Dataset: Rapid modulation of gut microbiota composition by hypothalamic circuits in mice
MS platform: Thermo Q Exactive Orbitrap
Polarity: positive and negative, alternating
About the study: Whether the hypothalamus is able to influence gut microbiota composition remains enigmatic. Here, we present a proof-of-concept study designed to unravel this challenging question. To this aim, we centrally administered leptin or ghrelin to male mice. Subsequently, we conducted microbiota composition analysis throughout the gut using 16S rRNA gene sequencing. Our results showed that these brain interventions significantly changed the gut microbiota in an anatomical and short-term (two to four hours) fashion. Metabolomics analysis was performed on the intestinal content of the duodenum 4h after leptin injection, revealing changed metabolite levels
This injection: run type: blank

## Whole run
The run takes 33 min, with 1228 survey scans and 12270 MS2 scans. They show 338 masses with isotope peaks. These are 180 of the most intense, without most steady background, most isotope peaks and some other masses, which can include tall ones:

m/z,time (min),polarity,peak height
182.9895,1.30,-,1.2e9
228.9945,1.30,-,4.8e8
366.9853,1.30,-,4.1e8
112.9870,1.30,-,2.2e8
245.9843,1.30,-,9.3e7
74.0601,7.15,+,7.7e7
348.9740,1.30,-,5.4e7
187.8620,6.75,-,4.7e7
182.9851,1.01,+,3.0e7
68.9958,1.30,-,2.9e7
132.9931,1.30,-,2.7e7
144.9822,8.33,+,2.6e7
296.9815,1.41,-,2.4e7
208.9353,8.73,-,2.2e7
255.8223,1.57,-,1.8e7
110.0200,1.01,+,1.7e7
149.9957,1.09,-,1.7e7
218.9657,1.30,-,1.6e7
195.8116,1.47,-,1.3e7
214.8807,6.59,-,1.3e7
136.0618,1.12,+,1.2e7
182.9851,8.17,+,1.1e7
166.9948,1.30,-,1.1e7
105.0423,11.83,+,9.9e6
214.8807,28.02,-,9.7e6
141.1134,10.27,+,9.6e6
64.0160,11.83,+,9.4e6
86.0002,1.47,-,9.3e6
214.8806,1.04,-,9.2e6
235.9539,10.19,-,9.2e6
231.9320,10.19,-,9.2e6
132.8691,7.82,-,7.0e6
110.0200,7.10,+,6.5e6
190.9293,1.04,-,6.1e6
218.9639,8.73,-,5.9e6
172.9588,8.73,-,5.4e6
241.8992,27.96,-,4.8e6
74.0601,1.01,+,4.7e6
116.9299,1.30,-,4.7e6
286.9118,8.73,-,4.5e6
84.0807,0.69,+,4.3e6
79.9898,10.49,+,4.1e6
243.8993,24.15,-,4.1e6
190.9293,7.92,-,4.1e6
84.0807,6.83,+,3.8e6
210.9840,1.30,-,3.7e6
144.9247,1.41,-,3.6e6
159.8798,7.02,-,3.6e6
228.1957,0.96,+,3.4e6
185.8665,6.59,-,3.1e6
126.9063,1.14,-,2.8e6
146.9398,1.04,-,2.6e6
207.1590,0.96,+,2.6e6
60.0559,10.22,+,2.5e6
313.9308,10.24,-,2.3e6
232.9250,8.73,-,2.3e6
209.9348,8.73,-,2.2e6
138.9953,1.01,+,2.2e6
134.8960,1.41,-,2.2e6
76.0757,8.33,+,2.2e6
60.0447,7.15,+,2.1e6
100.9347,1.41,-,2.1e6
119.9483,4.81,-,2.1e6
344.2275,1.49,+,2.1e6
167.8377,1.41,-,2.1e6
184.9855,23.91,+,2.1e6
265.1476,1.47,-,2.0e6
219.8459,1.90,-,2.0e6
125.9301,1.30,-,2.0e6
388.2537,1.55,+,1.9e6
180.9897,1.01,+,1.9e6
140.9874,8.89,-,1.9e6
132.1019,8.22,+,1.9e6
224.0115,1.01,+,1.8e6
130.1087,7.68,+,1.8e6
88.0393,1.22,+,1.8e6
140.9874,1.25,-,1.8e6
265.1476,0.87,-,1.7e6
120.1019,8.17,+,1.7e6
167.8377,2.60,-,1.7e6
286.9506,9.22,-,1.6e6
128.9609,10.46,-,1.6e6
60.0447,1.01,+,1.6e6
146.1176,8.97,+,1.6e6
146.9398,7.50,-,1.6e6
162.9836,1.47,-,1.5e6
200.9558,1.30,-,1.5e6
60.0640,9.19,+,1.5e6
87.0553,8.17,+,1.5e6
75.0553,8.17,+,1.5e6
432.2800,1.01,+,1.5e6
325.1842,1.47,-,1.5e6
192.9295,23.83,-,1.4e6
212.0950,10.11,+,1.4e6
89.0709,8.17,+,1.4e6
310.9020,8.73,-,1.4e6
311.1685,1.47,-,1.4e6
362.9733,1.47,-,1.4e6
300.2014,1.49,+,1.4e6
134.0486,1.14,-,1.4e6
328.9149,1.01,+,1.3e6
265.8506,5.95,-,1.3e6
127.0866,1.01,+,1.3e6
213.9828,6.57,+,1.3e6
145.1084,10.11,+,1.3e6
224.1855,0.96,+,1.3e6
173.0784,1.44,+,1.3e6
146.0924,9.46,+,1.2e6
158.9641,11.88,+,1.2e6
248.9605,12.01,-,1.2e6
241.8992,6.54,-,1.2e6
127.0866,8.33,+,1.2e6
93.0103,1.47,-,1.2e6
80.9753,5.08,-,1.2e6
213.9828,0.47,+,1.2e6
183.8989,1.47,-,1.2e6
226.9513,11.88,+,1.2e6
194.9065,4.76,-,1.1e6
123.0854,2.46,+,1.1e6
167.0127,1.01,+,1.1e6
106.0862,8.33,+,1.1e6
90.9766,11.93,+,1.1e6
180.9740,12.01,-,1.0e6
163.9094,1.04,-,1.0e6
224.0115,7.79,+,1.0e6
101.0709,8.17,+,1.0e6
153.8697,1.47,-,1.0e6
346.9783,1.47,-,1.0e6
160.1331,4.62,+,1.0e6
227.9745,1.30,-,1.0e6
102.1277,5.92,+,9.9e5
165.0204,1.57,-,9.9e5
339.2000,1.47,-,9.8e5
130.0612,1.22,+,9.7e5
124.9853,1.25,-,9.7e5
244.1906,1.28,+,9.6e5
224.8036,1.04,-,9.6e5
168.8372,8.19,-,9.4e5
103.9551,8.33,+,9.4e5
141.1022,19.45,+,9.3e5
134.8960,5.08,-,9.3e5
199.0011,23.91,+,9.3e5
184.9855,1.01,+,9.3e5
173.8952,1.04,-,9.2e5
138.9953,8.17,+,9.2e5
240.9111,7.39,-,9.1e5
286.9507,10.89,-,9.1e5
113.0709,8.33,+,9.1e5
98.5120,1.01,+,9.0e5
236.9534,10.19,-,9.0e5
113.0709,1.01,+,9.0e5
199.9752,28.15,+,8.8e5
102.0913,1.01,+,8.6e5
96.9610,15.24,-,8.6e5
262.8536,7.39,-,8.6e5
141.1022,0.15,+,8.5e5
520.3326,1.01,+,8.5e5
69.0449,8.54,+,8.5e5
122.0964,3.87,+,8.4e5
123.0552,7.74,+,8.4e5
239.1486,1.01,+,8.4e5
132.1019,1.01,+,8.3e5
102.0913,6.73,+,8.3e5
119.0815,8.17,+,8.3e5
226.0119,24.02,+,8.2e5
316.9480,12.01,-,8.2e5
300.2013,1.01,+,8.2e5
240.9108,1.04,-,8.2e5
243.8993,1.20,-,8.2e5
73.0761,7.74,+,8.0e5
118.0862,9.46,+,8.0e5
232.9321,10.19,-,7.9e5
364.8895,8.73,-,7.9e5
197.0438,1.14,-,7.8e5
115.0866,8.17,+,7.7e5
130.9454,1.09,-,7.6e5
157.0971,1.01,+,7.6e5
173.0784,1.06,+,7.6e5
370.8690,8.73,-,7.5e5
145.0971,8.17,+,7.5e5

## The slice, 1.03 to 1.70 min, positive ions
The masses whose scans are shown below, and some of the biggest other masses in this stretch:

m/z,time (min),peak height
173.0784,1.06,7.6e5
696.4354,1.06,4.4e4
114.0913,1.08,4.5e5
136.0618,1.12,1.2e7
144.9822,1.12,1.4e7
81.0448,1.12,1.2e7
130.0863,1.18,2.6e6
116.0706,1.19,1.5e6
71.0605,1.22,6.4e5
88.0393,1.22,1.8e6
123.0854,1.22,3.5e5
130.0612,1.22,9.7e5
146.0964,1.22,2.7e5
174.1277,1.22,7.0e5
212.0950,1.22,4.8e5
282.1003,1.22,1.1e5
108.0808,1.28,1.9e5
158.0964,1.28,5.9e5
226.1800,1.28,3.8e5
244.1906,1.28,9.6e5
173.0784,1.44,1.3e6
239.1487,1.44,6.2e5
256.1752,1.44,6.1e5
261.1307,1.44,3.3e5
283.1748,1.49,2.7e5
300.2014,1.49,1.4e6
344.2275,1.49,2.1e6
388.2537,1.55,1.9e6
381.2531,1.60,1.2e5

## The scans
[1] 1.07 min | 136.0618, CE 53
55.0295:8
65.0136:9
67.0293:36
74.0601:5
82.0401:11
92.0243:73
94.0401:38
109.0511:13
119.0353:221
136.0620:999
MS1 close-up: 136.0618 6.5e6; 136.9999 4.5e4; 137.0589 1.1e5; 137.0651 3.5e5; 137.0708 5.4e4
Ion formula C5H6N5+; adduct and structure open. Likely class: Imidazopyrimidines.
Fragment ions: m/z 136.0620 precursor; m/z 119.0353 C5H3N4+ (loss of NH3); m/z 109.0511 C4H5N4+ (loss of HCN); m/z 94.0401 C4H4N3+ (loss of CH2N2); m/z 92.0243 C4H2N3+ (loss of CH4N2); m/z 82.0401 C3H4N3+ (loss of C2H2N2); m/z 67.0293 C3H3N2+ (loss of C2H3N3); m/z 65.0136 C3HN2+ (loss of C2H5N3)

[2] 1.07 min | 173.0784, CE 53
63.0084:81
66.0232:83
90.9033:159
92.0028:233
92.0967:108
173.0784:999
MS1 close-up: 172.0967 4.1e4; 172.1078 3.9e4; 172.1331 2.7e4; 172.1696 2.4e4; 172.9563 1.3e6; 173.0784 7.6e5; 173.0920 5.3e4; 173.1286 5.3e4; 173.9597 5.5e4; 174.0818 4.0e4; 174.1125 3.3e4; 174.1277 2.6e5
Ion formula C6H14NaO4+; adduct and structure open. Another ion of the same compound would help confirm this. The spectrum may be mixed.

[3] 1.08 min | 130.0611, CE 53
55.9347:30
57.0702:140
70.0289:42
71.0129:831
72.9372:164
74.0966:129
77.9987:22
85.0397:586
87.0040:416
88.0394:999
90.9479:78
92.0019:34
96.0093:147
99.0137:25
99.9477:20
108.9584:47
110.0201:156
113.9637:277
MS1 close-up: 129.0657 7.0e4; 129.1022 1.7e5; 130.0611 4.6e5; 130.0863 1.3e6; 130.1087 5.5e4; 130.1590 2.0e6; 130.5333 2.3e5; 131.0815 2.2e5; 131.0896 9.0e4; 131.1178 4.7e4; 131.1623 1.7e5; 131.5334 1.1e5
Ion formula probably C4H8N3O2+. The call may need more than this one scan. The spectrum may be mixed.
Fragment ions: m/z 88.0394 C3H6NO2+ (loss of CH2N2); m/z 85.0397 C3H5N2O+ (loss of CH3NO); m/z 71.0129 C3H3O2+ (loss of CH5N3); m/z 70.0289 C3H4NO+ (loss of CH4N2O)

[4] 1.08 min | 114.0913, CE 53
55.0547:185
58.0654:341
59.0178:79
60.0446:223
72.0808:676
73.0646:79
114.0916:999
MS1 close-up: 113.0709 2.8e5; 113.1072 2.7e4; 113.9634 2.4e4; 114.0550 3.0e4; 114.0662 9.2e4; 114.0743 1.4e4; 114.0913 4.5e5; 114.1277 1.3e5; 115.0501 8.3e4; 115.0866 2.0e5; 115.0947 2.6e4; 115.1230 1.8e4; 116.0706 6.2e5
Ion formula C6H12NO+; adduct and structure open.
Fragment ions: m/z 114.0916 precursor; m/z 73.0646 C4H9O+ (loss of C2H3N); m/z 72.0808 C4H10N+ (loss of C2H2O); m/z 60.0446 C2H6NO+ (loss of C4H6); m/z 58.0654 C3H8N+ (loss of C3H4O); m/z 55.0547 C4H7+ (loss of C2H5NO)

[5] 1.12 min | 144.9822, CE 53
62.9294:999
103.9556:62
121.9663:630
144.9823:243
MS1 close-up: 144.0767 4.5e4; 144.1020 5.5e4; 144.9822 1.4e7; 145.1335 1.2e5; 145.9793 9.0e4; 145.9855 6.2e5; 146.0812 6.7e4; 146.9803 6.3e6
Likely inorganic or metal-containing ion.

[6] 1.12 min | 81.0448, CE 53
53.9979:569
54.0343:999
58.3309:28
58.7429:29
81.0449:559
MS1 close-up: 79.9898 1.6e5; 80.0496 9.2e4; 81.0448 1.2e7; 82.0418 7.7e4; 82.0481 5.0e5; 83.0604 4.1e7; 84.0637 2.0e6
C4H5N2+; most likely C4H4N2 as [M+H]+. No structure assigned.
Possible structures for C4H4N2 [M+H]+ (probability): 29% Pyrimidine, c1cncnc1; 7% Pyridazine, c1ccnnc1; 7% Pyrazine, c1cnccn1; 57% none of these
Fragment ions: m/z 81.0449 precursor; m/z 54.0343 C3H4N+ (loss of HCN)

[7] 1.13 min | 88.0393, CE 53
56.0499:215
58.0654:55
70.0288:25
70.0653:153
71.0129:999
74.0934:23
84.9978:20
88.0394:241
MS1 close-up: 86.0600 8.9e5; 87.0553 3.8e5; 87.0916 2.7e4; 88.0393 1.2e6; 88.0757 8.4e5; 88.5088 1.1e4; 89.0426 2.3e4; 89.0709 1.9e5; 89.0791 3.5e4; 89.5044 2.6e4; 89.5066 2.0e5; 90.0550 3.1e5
Ion formula C3H6NO2+; adduct and structure open.
Fragment ions: m/z 88.0394 precursor; m/z 71.0129 C3H3O2+ (loss of NH3)

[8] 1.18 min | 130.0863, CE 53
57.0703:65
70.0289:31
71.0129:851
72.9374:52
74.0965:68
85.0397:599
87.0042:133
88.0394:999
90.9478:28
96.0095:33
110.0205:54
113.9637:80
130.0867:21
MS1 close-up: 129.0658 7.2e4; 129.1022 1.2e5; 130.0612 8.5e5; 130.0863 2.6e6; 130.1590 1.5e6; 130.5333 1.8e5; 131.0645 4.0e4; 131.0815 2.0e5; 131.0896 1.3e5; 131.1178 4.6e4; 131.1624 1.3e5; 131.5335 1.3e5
C6H12NO2+; most likely C6H11NO2 as [M+H]+. No structure assigned.
Possible structures for C6H11NO2 [M+H]+ (probability): 9% CC(C)NC(=O)C=CO (in silico); 3% 3-propoxyprop-2-enamide, CCCOC=CC(N)=O; 3% 3-hydroxy-N-propylprop-2-enamide, CCCNC(=O)C=CO; 85% none of these
Fragment ions: m/z 130.0867 precursor; m/z 88.0394 C3H6NO2+ (loss of C3H6); m/z 74.0965 C4H12N+ (loss of C2O2); m/z 71.0129 C3H3O2+ (loss of C3H9N); m/z 57.0703 C4H9+ (loss of C2H3NO2)

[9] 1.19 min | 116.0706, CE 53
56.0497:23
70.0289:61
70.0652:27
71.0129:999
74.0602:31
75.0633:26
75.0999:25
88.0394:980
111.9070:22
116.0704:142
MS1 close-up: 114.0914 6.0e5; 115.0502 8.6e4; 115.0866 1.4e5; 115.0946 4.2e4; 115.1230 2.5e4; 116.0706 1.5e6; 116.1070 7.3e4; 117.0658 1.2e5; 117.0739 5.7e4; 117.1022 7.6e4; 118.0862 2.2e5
C5H10NO2+; most likely C5H9NO2 as [M+H]+. No structure assigned.
Fragment ions: m/z 116.0704 precursor; m/z 88.0394 C3H6NO2+ (loss of C2H4); m/z 71.0129 C3H3O2+ (loss of C2H7N); m/z 70.0289 C3H4NO+ (loss of C2H6O)

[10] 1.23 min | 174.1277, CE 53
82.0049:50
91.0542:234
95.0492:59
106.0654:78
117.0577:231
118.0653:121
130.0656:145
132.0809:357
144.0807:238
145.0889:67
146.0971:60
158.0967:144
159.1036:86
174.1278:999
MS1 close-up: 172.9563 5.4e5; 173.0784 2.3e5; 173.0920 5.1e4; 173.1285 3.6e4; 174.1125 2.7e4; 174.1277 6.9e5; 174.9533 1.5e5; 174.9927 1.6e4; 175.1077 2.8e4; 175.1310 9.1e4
[M+H]+ of C12H15N, probably 2,2,4-Trimethyl-1,2-dihydroquinoline, CC1=CC(C)(C)Nc2ccccc21. Likely class: Quinolines and derivatives.
Possible structures for C12H15N [M+H]+ (probability): 84% 2,2,4-Trimethyl-1,2-dihydroquinoline, CC1=CC(C)(C)Nc2ccccc21; 16% none of these
Fragment ions: m/z 174.1278 precursor; m/z 159.1036 C11H13N+•; m/z 158.0967 C11H12N+ (loss of CH4); m/z 146.0971 C10H12N+ (loss of C2H4); m/z 145.0889 C10H11N+•; m/z 144.0807 C10H10N+ (loss of C2H6); m/z 132.0809 C9H10N+ (loss of C3H6); m/z 130.0656 C9H8N+ (loss of C3H8); m/z 118.0653 C8H8N+ (loss of C4H8); m/z 117.0577 C8H7N+•; m/z 106.0654 C7H8N+ (loss of C5H8); m/z 91.0542 C7H7+ (loss of C5H9N)

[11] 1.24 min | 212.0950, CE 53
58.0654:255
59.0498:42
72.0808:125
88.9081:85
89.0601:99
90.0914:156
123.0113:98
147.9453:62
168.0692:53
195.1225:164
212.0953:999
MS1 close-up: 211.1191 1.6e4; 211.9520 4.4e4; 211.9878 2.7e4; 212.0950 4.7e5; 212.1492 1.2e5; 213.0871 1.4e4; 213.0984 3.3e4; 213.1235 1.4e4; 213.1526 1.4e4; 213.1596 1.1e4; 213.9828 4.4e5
Ion formula probably C7H18NO4S+. The call may need more than this one scan.
Fragment ions: m/z 212.0953 precursor; m/z 168.0692 C5H14NO3S+ (loss of C2H4O); m/z 123.0113 C3H7O3S+ (loss of C4H11NO); m/z 90.0914 C4H12NO+; m/z 89.0601 C4H9O2+; m/z 72.0808 C4H10N+; m/z 59.0498 C3H7O+; m/z 58.0654 C3H8N+

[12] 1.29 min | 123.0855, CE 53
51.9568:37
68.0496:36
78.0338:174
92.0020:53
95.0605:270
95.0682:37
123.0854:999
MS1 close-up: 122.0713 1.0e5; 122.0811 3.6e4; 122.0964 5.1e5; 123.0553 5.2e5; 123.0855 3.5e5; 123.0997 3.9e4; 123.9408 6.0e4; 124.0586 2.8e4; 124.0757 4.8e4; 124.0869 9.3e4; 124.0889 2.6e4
No confident match or formula. The spectrum may be mixed.

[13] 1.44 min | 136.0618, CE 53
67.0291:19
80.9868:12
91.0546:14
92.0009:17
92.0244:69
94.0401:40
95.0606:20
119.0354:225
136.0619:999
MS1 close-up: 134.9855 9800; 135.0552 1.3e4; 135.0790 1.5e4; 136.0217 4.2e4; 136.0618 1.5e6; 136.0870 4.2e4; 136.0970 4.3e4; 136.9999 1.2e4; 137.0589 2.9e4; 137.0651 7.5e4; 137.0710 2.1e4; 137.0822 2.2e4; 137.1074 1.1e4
Ion formula C5H6N5+; adduct and structure open. Likely class: Imidazopyrimidines.
Fragment ions: m/z 136.0619 precursor; m/z 119.0354 C5H3N4+ (loss of NH3); m/z 94.0401 C4H4N3+ (loss of CH2N2); m/z 92.0244 C4H2N3+ (loss of CH4N2); m/z 67.0291 C3H3N2+ (loss of C2H3N3)

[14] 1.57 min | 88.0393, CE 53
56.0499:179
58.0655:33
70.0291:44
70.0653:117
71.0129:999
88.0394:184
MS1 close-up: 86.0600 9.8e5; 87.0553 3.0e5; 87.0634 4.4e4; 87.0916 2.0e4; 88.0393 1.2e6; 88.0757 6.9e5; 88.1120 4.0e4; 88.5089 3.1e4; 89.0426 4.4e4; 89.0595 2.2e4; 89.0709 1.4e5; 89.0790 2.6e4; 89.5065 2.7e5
Ion formula C3H6NO2+; adduct and structure open.
Fragment ions: m/z 88.0394 precursor; m/z 71.0129 C3H3O2+ (loss of NH3); m/z 70.0291 C3H4NO+ (loss of H2O)

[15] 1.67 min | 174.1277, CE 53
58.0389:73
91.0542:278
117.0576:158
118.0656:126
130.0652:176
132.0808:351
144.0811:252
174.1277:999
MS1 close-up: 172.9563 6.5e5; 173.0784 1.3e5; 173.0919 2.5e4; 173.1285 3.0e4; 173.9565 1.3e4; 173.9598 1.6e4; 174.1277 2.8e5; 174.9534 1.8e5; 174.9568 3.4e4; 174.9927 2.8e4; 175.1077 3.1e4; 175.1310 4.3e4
C12H16N+; most likely C12H15N as [M+H]+. No structure assigned.
Fragment ions: m/z 174.1277 precursor; m/z 144.0811 C10H10N+ (loss of C2H6); m/z 132.0808 C9H10N+ (loss of C3H6); m/z 130.0652 C9H8N+ (loss of C3H8); m/z 118.0656 C8H8N+ (loss of C4H8); m/z 117.0576 C8H7N+•; m/z 91.0542 C7H7+ (loss of C5H9N)

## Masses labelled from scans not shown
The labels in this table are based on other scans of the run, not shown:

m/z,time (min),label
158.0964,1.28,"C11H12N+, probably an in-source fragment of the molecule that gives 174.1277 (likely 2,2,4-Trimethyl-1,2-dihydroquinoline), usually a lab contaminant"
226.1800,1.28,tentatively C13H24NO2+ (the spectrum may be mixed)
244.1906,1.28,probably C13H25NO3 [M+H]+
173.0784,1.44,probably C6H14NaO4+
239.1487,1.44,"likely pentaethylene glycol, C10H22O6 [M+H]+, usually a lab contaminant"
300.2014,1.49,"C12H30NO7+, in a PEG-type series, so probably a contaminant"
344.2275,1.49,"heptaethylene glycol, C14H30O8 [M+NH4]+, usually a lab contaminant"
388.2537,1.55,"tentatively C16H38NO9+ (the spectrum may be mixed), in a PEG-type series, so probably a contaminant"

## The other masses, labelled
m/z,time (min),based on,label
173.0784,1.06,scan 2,probably C6H14NaO4+ (the spectrum may be mixed)
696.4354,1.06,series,"likely a PEG-type polymer or detergent, one of a series 44.026 Da apart in neutral mass"
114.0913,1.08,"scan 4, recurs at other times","C6H12NO+ (perhaps background, or a peak's tail)"
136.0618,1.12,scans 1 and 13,C5H6N5+
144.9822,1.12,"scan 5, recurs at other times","probably an inorganic or metal-containing ion (perhaps background, or a peak's tail)"
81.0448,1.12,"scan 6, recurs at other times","probably C4H4N2 [M+H]+ (perhaps background, or a peak's tail)"
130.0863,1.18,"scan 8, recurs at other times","probably C6H11NO2 [M+H]+ (perhaps background, or a peak's tail)"
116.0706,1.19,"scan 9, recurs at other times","probably C5H9NO2 [M+H]+ (perhaps background, or a peak's tail)"
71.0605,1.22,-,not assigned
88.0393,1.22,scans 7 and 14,C3H6NO2+
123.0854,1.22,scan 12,not assigned
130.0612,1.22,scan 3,tentatively C4H8N3O2+ (the spectrum may be mixed)
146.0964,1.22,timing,"probably an in-source fragment of the molecule that gives 174.1277 (likely 2,2,4-Trimethyl-1,2-dihydroquinoline), usually a lab contaminant"
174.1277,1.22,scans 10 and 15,"likely 2,2,4-Trimethyl-1,2-dihydroquinoline, C12H15N [M+H]+, usually a lab contaminant"
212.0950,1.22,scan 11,tentatively C7H18NO4S+
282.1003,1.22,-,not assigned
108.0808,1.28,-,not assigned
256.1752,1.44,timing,"probably [M+NH4]+ of the molecule that gives 239.1487 (likely pentaethylene glycol), usually a lab contaminant"
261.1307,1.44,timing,"probably [M+Na]+ of the molecule that gives 239.1487 (likely pentaethylene glycol), usually a lab contaminant"
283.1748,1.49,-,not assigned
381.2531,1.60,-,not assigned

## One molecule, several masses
- At 1.22 min, 3 masses probably come from one molecule, likely 2,2,4-Trimethyl-1,2-dihydroquinoline (C12H15N), usually a lab contaminant: 174.1277 [M+H]+, 146.0964 fragment and 158.0964 fragment.
- At 1.44 min, 3 masses probably come from one molecule, likely pentaethylene glycol (C10H22O6), usually a lab contaminant: 239.1487 [M+H]+, 261.1307 [M+Na]+ and 256.1752 [M+NH4]+.